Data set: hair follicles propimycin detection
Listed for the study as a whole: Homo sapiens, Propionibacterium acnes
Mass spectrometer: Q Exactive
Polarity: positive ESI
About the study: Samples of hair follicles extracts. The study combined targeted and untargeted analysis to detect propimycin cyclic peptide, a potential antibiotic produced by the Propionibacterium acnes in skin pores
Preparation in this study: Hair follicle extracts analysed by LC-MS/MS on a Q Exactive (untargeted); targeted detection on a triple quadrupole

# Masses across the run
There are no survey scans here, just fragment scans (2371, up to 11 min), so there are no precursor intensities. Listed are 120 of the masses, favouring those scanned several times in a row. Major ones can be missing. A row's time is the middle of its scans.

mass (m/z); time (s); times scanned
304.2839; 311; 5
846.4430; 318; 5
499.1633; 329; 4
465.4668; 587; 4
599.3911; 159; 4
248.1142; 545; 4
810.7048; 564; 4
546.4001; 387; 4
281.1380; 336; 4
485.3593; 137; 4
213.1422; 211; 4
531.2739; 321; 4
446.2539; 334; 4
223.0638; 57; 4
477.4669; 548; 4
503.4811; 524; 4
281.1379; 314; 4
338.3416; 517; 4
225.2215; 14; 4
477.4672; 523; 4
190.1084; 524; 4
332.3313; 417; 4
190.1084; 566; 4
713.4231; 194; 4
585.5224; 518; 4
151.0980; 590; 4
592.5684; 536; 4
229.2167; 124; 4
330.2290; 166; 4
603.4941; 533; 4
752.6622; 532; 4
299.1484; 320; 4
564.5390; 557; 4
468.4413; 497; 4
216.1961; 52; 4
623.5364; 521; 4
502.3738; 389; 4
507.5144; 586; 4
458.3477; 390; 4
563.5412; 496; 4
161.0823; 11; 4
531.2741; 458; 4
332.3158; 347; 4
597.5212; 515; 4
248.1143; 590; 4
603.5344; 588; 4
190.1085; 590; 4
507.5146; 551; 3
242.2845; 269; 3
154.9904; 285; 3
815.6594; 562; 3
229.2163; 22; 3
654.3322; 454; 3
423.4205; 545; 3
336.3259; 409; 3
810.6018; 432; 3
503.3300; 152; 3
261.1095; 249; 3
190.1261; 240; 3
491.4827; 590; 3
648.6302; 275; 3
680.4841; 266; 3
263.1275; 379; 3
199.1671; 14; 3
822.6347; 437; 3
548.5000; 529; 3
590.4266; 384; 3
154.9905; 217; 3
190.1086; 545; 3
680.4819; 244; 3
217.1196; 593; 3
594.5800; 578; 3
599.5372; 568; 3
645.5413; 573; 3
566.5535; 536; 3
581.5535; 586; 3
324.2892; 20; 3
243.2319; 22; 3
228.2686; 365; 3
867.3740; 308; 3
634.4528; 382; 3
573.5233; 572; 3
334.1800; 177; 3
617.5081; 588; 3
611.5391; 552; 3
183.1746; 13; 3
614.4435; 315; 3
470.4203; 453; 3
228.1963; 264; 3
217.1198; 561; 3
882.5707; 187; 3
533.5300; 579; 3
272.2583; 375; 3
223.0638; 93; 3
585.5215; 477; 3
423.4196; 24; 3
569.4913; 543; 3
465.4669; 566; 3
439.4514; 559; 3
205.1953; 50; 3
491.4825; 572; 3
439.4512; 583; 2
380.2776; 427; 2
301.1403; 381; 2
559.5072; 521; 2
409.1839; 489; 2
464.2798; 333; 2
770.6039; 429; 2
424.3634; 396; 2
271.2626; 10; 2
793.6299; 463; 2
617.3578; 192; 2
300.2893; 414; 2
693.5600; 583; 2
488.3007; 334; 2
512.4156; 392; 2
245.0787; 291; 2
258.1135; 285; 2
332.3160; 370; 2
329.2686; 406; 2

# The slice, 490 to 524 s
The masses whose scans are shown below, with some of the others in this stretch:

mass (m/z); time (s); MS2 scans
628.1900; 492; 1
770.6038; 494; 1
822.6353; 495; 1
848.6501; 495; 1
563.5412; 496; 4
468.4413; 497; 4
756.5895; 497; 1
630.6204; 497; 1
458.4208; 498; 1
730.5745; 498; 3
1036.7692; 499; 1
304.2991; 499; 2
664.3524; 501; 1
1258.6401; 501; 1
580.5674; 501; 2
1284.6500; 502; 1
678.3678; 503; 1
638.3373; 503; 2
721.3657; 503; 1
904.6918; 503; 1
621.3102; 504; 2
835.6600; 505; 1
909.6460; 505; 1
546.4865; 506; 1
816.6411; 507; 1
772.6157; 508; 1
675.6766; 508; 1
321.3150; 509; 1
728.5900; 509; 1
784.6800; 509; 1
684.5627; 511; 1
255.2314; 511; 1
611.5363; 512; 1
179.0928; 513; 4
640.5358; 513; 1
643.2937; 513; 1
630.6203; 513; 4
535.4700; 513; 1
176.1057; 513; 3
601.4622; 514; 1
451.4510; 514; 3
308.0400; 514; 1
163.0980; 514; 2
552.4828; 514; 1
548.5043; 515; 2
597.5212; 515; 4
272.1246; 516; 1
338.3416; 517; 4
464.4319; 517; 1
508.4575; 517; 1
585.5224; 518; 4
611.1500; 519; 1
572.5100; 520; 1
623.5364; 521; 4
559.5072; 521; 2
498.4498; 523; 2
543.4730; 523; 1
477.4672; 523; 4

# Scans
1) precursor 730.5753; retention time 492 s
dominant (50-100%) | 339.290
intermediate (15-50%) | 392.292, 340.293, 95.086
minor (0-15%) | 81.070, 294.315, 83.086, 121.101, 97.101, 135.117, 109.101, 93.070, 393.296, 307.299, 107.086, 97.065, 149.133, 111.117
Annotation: Composition C41H81NO7P+; not identified further.
Assigned peaks: 392.292: C20H43NO4P+; 339.290: C21H39O3+; 307.299: C21H39O+; 294.315: C20H40N+; 149.133: C11H17+; 111.117: C8H15+; 109.101: C8H13+; 107.086: C8H11+; 97.101: C7H13+; 97.065: C6H9O+; 95.086: C7H11+; 93.070: C7H9+; 83.086: C6H11+; 81.070: C6H9+

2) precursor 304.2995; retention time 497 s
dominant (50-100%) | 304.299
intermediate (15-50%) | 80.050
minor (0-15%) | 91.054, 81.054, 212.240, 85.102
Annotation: [M]+ of C21H38N: Cetylpyridinium, CCCCCCCCCCCCCCCC[n+]1ccccc1, or an isomer much like it.
Assigned peaks: 304.299: precursor; 91.054: C7H7+; 80.050: C5H6N+

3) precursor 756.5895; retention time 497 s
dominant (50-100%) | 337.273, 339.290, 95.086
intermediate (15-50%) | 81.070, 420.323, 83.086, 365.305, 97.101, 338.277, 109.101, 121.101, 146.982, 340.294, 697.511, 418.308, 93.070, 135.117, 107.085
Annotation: C43H83NO7P+; most likely C43H82NO7P as [M+H]+. No structure assigned. Likely class: Glycerophospholipids.
Assigned peaks: 420.323: C22H47NO4P+; 418.308: C22H45NO4P+; 365.305: C23H41O3+; 339.290: C21H39O3+; 337.273: C21H37O3+; 109.101: C8H13+; 107.085: C8H11+; 97.101: C7H13+; 95.086: C7H11+; 93.070: C7H9+; 83.086: C6H11+; 81.070: C6H9+

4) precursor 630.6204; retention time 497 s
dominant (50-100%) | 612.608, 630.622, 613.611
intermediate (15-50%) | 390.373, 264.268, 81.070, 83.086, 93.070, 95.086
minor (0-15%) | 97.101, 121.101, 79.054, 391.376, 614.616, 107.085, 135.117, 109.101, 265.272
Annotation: The fragments point to ceramide: Cer 18:1;O2/24:1, C42H81NO3, [M+H-H2O]+.
Assigned peaks: 630.622: precursor; 612.608: C42H78NO+; 390.373: C26H48NO+; 264.268: C18H34N+; 109.101: C8H13+; 107.085: C8H11+; 97.101: C7H13+; 95.086: C7H11+; 93.070: C7H9+; 83.086: C6H11+; 81.070: C6H9+; 79.054: C6H7+

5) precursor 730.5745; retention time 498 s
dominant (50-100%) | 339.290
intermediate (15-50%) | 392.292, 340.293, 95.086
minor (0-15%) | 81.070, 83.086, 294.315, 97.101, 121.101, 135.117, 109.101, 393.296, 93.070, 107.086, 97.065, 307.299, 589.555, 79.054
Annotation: Composition C41H81NO7P+; not identified further. Likely class: Glycerophospholipids.
Assigned peaks: 589.555: C39H73O3+; 392.292: C20H43NO4P+; 339.290: C21H39O3+; 307.299: C21H39O+; 294.315: C20H40N+; 109.101: C8H13+; 107.086: C8H11+; 97.101: C7H13+; 97.065: C6H9O+; 95.086: C7H11+; 93.070: C7H9+; 83.086: C6H11+; 81.070: C6H9+; 79.054: C6H7+

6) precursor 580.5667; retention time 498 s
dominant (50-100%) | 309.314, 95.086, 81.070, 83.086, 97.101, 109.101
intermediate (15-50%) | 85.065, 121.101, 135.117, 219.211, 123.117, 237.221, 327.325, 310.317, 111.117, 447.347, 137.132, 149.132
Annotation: Ranked ion formulas (unconfirmed): C37H74NO3+, score 0.90. If right, neutral C37H73NO3, [M+H]+. Assuming C37H74NO3+: fragment formulas: 327.325 C21H43O2+, 309.314 C21H41O+, 237.221 C16H29O+, 219.211 C16H27+, 149.132 C11H17+, 137.132 C10H17+, 111.117 C8H15+, 109.101 C8H13+, 97.101 C7H13+, 95.086 C7H11+, 85.065 C5H9O+, 83.086 C6H11+, 81.070 C6H9+. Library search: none.

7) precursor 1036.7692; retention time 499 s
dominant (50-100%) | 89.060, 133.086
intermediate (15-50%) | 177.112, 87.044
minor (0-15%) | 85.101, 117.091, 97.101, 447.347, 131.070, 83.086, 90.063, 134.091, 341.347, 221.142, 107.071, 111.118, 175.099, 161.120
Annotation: C52H110NO18+; most likely C52H106O18 as [M+NH4]+. No structure assigned.
Chance of each structure for C52H106O18 [M+NH4]+: CCCCCCCCCCCCCCCCCCOCCOCCOCCOCCOCCOCCOCCOCCOCCOCCOCCOCCOCCOCCOCCOCCOCCO: 0.48; other: 0.52
Assigned peaks: 447.347: C28H47O4+; 177.112: C8H17O4+; 133.086: C6H13O3+; 131.070: C6H11O3+; 117.091: C6H13O2+; 97.101: C7H13+; 89.060: C4H9O2+; 87.044: C4H7O2+; 85.101: C6H13+; 83.086: C6H11+

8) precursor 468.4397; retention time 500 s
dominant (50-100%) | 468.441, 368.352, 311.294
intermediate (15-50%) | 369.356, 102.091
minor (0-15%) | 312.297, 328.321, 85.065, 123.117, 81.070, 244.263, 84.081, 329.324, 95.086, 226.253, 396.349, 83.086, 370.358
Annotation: Tentatively CCCCCCCCCCCCCCCCCC(=O)OCCN1C(C)(C)CC(O)CC1(C)C or a related isomer (C29H57NO3, [M+H]+). Likely class: Fatty Acyls.
Assigned peaks: 468.441: precursor; 368.352: C23H46NO2+; 328.321: C20H42NO2+; 311.294: C20H39O2+; 244.263: C15H34NO+; 226.253: C15H32N+; 102.091: C5H12NO+; 95.086: C7H11+; 85.065: C5H9O+; 84.081: C5H10N+; 81.070: C6H9+

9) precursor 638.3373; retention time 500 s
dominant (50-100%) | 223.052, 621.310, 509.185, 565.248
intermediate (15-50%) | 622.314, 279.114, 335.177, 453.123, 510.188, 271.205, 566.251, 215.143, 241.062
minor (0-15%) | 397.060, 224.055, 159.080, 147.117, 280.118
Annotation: Tentatively CC(C)(C)c1ccc(OP2OCC3(CO2)COP(=O)(Oc2ccc(C(C)(C)C)cc2C(C)(C)C)OC3)c(C(C)(C)C)c1 (C33H50O7P2, [M+NH4]+).
Chance of each structure for C33H50O7P2 [M+NH4]+: CC(C)(C)c1ccc(OP2OCC3(CO2)COP(=O)(Oc2ccc(C(C)(C)C)cc2C(C)(C)C)OC3)c(C(C)(C)C)c1: 0.55; other: 0.45
Assigned peaks: 621.310: C33H51O7P2+; 565.248: C29H43O7P2+; 509.185: C25H35O7P2+; 453.123: C21H27O7P2+; 397.060: C17H19O7P2+; 271.205: C19H27O+; 241.062: C11H14O4P+; 223.052: C11H12O3P+; 215.143: C15H19O+; 159.080: C11H11O+; 147.117: C11H15+

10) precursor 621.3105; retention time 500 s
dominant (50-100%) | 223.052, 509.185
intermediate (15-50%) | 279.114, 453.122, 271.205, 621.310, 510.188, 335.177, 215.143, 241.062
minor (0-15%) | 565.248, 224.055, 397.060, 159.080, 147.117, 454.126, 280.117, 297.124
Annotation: Elutes with scan 9, and together they fit one molecule, C33H50O7P2, as [M+NH4]+ there and [M+H]+ here. That would make the ion C33H51O7P2+.
Assigned peaks: 621.310: precursor; 565.248: C29H43O7P2+; 509.185: C25H35O7P2+; 453.122: C21H27O7P2+; 397.060: C17H19O7P2+; 297.124: C15H22O4P+; 271.205: C19H27O+; 241.062: C11H14O4P+; 223.052: C11H12O3P+; 215.143: C15H19O+; 159.080: C11H11O+; 147.117: C11H15+

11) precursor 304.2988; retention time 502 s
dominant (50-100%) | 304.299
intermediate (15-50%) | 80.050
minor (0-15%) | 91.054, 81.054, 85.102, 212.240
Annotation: [M]+ of C21H38N: Cetylpyridinium, CCCCCCCCCCCCCCCC[n+]1ccccc1, or an isomer much like it. Likely class: Pyridines and derivatives.
Assigned peaks: 304.299: precursor; 91.054: C7H7+; 85.102: C6H13+; 80.050: C5H6N+

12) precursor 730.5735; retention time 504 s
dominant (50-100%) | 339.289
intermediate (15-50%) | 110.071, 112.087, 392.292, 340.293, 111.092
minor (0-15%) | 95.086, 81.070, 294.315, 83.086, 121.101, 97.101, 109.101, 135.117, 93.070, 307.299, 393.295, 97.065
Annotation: Composition C41H81NO7P+; not identified further. Likely class: Glycerophospholipids.
Assigned peaks: 392.292: C20H43NO4P+; 339.289: C21H39O3+; 307.299: C21H39O+; 294.315: C20H40N+; 109.101: C8H13+; 97.101: C7H13+; 97.065: C6H9O+; 95.086: C7H11+; 93.070: C7H9+; 83.086: C6H11+; 81.070: C6H9+

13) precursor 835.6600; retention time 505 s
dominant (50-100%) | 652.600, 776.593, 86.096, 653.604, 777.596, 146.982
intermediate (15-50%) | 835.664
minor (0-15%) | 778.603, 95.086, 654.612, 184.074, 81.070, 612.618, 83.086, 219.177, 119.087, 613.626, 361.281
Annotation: C47H93N2NaO6P+; most likely C47H93N2O6P as [M+Na]+. No structure assigned. Likely class: Sphingolipids.
Assigned peaks: 835.664: precursor; 776.593: C44H84NNaO6P+; 146.982: C2H5NaO4P+; 95.086: C7H11+; 86.096: C5H12N+; 83.086: C6H11+; 81.070: C6H9+

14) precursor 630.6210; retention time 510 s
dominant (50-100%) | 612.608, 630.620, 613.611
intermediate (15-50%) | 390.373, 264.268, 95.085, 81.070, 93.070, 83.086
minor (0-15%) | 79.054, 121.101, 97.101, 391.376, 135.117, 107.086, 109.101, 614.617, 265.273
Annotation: Fragments are those of a ceramide. Mass fits Cer 18:1;O2/24:1, C42H81NO3, as [M+H-H2O]+.
Assigned peaks: 630.620: precursor; 612.608: C42H78NO+; 390.373: C26H48NO+; 264.268: C18H34N+; 109.101: C8H13+; 107.086: C8H11+; 97.101: C7H13+; 95.085: C7H11+; 93.070: C7H9+; 83.086: C6H11+; 81.070: C6H9+; 79.054: C6H7+

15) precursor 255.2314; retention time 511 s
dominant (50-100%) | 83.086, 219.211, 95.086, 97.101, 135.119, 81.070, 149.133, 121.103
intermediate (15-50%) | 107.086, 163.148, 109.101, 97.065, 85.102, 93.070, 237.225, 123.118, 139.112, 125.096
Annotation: Composition C16H31O2+; not identified further. Likely class: Fatty Acyls. May be an in-source fragment.
Assigned peaks: 219.211: C16H27+; 139.112: C9H15O+; 125.096: C8H13O+; 109.101: C8H13+; 107.086: C8H11+; 97.101: C7H13+; 97.065: C6H9O+; 95.086: C7H11+; 93.070: C7H9+; 85.102: C6H13+; 83.086: C6H11+; 81.070: C6H9+

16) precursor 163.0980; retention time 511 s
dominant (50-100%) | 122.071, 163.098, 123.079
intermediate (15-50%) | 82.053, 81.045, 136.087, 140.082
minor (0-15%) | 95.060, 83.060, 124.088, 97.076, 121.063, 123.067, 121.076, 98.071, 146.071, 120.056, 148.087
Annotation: Composition C8H11N4+; not identified further.
Assigned peaks: 163.098: precursor; 146.071: C8H8N3+; 136.087: C7H10N3+; 124.088: C6H10N3+; 123.079: C6H9N3+•; 123.067: C5H7N4+; 122.071: C6H8N3+; 121.076: C7H9N2+; 120.056: C6H6N3+; 98.071: C4H8N3+; 97.076: C5H9N2+; 95.060: C5H7N2+; 83.060: C4H7N2+; 81.045: C4H5N2+

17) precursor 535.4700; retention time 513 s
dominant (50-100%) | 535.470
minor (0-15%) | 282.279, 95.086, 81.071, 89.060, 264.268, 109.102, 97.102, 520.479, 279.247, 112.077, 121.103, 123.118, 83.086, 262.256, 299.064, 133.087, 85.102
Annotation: Small ions: 133.087 C6H13O3+, 109.102 C8H13+, 97.102 C7H13+, 95.086 C7H11+, 89.060 C4H9O2+, 85.102 C6H13+, 83.086 C6H11+, 81.071 C6H9+. Formula: undetermined. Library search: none.

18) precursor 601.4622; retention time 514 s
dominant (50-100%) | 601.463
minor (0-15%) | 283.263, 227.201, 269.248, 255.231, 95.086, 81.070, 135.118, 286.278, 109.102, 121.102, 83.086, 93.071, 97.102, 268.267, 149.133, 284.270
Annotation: Tentative composition C32H66NaO8+. Another ion of the same compound would help confirm this.
Assigned peaks: 601.463: precursor; 283.263: C18H35O2+; 269.248: C17H33O2+; 255.231: C16H31O2+; 227.201: C14H27O2+; 149.133: C11H17+; 97.102: C7H13+; 95.086: C7H11+; 93.071: C7H9+; 83.086: C6H11+; 81.070: C6H9+

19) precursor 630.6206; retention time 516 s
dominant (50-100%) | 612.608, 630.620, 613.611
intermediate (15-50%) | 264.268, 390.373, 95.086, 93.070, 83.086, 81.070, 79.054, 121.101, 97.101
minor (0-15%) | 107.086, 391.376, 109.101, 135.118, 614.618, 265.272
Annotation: Cer 18:1;O2/24:1, C42H81NO3, [M+H-H2O]+; ceramide by its class-specific fragments.
Assigned peaks: 630.620: precursor; 612.608: C42H78NO+; 390.373: C26H48NO+; 264.268: C18H34N+; 109.101: C8H13+; 107.086: C8H11+; 97.101: C7H13+; 95.086: C7H11+; 93.070: C7H9+; 83.086: C6H11+; 81.070: C6H9+; 79.054: C6H7+

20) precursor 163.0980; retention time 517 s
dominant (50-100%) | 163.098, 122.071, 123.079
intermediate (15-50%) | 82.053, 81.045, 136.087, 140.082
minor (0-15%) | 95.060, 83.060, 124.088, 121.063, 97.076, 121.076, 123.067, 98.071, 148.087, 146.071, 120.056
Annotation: Composition C8H11N4+; not identified further.
Assigned peaks: 163.098: precursor; 146.071: C8H8N3+; 136.087: C7H10N3+; 124.088: C6H10N3+; 123.079: C6H9N3+•; 123.067: C5H7N4+; 122.071: C6H8N3+; 121.076: C7H9N2+; 120.056: C6H6N3+; 98.071: C4H8N3+; 97.076: C5H9N2+; 95.060: C5H7N2+; 83.060: C4H7N2+; 81.045: C4H5N2+

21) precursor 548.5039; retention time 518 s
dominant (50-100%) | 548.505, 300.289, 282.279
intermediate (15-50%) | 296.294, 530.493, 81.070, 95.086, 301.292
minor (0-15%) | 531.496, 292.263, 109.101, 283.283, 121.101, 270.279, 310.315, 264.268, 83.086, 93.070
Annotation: Tentative composition C35H66NO3+. This spectrum alone may not be enough to confirm it.
Assigned peaks: 548.505: precursor; 530.493: C35H64NO2+; 300.289: C18H38NO2+; 296.294: C19H38NO+; 292.263: C19H34NO+; 282.279: C18H36NO+; 270.279: C17H36NO+; 264.268: C18H34N+; 109.101: C8H13+; 95.086: C7H11+; 93.070: C7H9+; 83.086: C6H11+; 81.070: C6H9+

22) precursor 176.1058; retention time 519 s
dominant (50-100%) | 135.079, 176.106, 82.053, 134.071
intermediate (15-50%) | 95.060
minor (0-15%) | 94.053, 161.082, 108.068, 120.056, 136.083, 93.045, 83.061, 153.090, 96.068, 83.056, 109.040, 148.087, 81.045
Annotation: Tentative composition C11H14NO+. This spectrum alone may not be enough to confirm it.

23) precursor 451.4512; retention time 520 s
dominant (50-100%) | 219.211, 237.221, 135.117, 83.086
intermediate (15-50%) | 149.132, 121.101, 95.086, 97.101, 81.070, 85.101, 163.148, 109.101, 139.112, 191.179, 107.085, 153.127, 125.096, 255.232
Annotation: Tentative composition C30H59O2+.
Assigned peaks: 255.232: C16H31O2+; 237.221: C16H29O+; 219.211: C16H27+; 191.179: C14H23+; 163.148: C12H19+; 153.127: C10H17O+; 149.132: C11H17+; 139.112: C9H15O+; 125.096: C8H13O+; 109.101: C8H13+; 107.085: C8H11+; 97.101: C7H13+; 95.086: C7H11+; 85.101: C6H13+; 83.086: C6H11+; 81.070: C6H9+

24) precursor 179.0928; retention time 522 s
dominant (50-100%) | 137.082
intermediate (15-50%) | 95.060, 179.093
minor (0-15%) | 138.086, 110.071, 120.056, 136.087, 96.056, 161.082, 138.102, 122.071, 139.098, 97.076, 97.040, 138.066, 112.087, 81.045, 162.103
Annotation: C8H11N4O+; most likely C8H10N4O as [M+H]+. No structure assigned.
Assigned peaks: 179.093: precursor; 137.082: C6H9N4+; 136.087: C7H10N3+; 120.056: C6H6N3+; 110.071: C5H8N3+; 95.060: C5H7N2+

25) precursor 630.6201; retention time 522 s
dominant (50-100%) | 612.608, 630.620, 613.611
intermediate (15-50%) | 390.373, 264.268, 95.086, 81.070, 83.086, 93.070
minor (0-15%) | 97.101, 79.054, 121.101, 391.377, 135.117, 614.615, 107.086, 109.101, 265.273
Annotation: Tentative composition C42H80NO2+. A better scan would help confirm this.
Assigned peaks: 630.620: precursor; 612.608: C42H78NO+; 390.373: C26H48NO+; 264.268: C18H34N+; 109.101: C8H13+; 107.086: C8H11+; 97.101: C7H13+; 95.086: C7H11+; 93.070: C7H9+; 83.086: C6H11+; 81.070: C6H9+; 79.054: C6H7+

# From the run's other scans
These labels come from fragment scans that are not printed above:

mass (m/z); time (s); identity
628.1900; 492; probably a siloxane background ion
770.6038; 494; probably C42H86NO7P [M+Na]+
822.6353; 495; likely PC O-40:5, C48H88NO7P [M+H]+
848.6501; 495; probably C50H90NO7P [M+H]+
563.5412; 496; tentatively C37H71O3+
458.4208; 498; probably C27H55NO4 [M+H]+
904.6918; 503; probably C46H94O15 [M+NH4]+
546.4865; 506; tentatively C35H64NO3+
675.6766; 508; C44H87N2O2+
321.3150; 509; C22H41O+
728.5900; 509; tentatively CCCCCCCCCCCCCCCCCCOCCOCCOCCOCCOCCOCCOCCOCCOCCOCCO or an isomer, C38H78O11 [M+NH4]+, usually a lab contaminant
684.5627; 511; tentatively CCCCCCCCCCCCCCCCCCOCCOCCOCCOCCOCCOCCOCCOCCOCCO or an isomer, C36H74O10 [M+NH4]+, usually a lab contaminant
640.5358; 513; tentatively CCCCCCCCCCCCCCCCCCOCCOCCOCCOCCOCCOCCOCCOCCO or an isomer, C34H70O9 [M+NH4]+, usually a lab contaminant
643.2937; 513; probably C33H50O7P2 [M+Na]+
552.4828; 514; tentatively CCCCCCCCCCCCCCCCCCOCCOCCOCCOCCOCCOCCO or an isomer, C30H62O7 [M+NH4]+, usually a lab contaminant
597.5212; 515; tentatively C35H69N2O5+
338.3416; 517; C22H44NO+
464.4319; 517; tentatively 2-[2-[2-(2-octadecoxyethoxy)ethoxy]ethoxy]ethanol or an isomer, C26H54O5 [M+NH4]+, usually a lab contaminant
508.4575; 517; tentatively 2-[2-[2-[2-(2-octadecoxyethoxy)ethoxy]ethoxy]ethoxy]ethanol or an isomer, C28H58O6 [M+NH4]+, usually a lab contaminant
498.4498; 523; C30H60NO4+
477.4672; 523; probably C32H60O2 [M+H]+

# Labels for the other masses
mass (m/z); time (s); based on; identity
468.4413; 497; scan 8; tentatively CCCCCCCCCCCCCCCCCC(=O)OCCN1C(C)(C)CC(O)CC1(C)C or an isomer, C29H57NO3 [M+H]+, usually a lab contaminant
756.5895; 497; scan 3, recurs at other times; probably C43H82NO7P [M+H]+ (perhaps background, or a peak's tail)
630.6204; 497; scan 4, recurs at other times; Cer 18:1;O2/24:1, C42H81NO3 [M+H-H2O]+ (perhaps background, or a peak's tail)
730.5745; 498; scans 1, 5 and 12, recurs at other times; C41H81NO7P+ (perhaps background, or a peak's tail)
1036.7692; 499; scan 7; probably C52H106O18 [M+NH4]+
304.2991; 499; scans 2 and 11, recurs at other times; Cetylpyridinium or an isomer, C21H38N [M]+, usually a lab contaminant (perhaps background, or a peak's tail)
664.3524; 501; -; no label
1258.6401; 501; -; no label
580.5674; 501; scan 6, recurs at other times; no label (perhaps background, or a peak's tail)
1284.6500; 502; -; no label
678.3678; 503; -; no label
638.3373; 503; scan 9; tentatively CC(C)(C)c1ccc(OP2OCC3(CO2)COP(=O)(Oc2ccc(C(C)(C)C)cc2C(C)(C)C)OC3)c(C(C)(C)C)c1, C33H50O7P2 [M+NH4]+, usually a lab contaminant
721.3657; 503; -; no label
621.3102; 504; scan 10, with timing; probably [M+H]+ of the molecule that gives 638.3373 (C33H50O7P2), usually a lab contaminant
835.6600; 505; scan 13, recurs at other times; probably C47H93N2O6P [M+Na]+ (perhaps background, or a peak's tail)
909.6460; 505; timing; probably [M+Na]+ of the molecule that gives 904.6918 (C46H94O15)
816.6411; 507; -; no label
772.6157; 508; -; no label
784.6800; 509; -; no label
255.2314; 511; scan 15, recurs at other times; C16H31O2+ (perhaps background, or a peak's tail)
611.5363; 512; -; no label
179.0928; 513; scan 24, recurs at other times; probably C8H10N4O [M+H]+ (perhaps background, or a peak's tail)
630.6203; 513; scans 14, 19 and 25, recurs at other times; Cer 18:1;O2/24:1, C42H81NO3 [M+H-H2O]+ (perhaps background, or a peak's tail)
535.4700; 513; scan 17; no label
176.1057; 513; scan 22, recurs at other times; tentatively C11H14NO+ (perhaps background, or a peak's tail)
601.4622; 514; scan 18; tentatively C32H66NaO8+
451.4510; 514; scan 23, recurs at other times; tentatively C30H59O2+ (perhaps background, or a peak's tail)
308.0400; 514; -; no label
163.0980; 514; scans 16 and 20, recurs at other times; C8H11N4+ (perhaps background, or a peak's tail)
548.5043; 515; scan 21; tentatively C35H66NO3+
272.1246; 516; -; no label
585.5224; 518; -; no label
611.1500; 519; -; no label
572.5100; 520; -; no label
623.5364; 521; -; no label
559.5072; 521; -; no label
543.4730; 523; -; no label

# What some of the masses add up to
- At 503 s, 2 masses probably come from one molecule, tentatively CC(C)(C)c1ccc(OP2OCC3(CO2)COP(=O)(Oc2ccc(C(C)(C)C)cc2C(C)(C)C)OC3)c(C(C)(C)C)c1 (C33H50O7P2), usually a lab contaminant: 638.3373 [M+NH4]+ and 621.3102 [M+H]+.
- At 503 s, 2 masses probably come from one molecule, C46H94O15: 904.6918 [M+NH4]+ and 909.6460 [M+Na]+.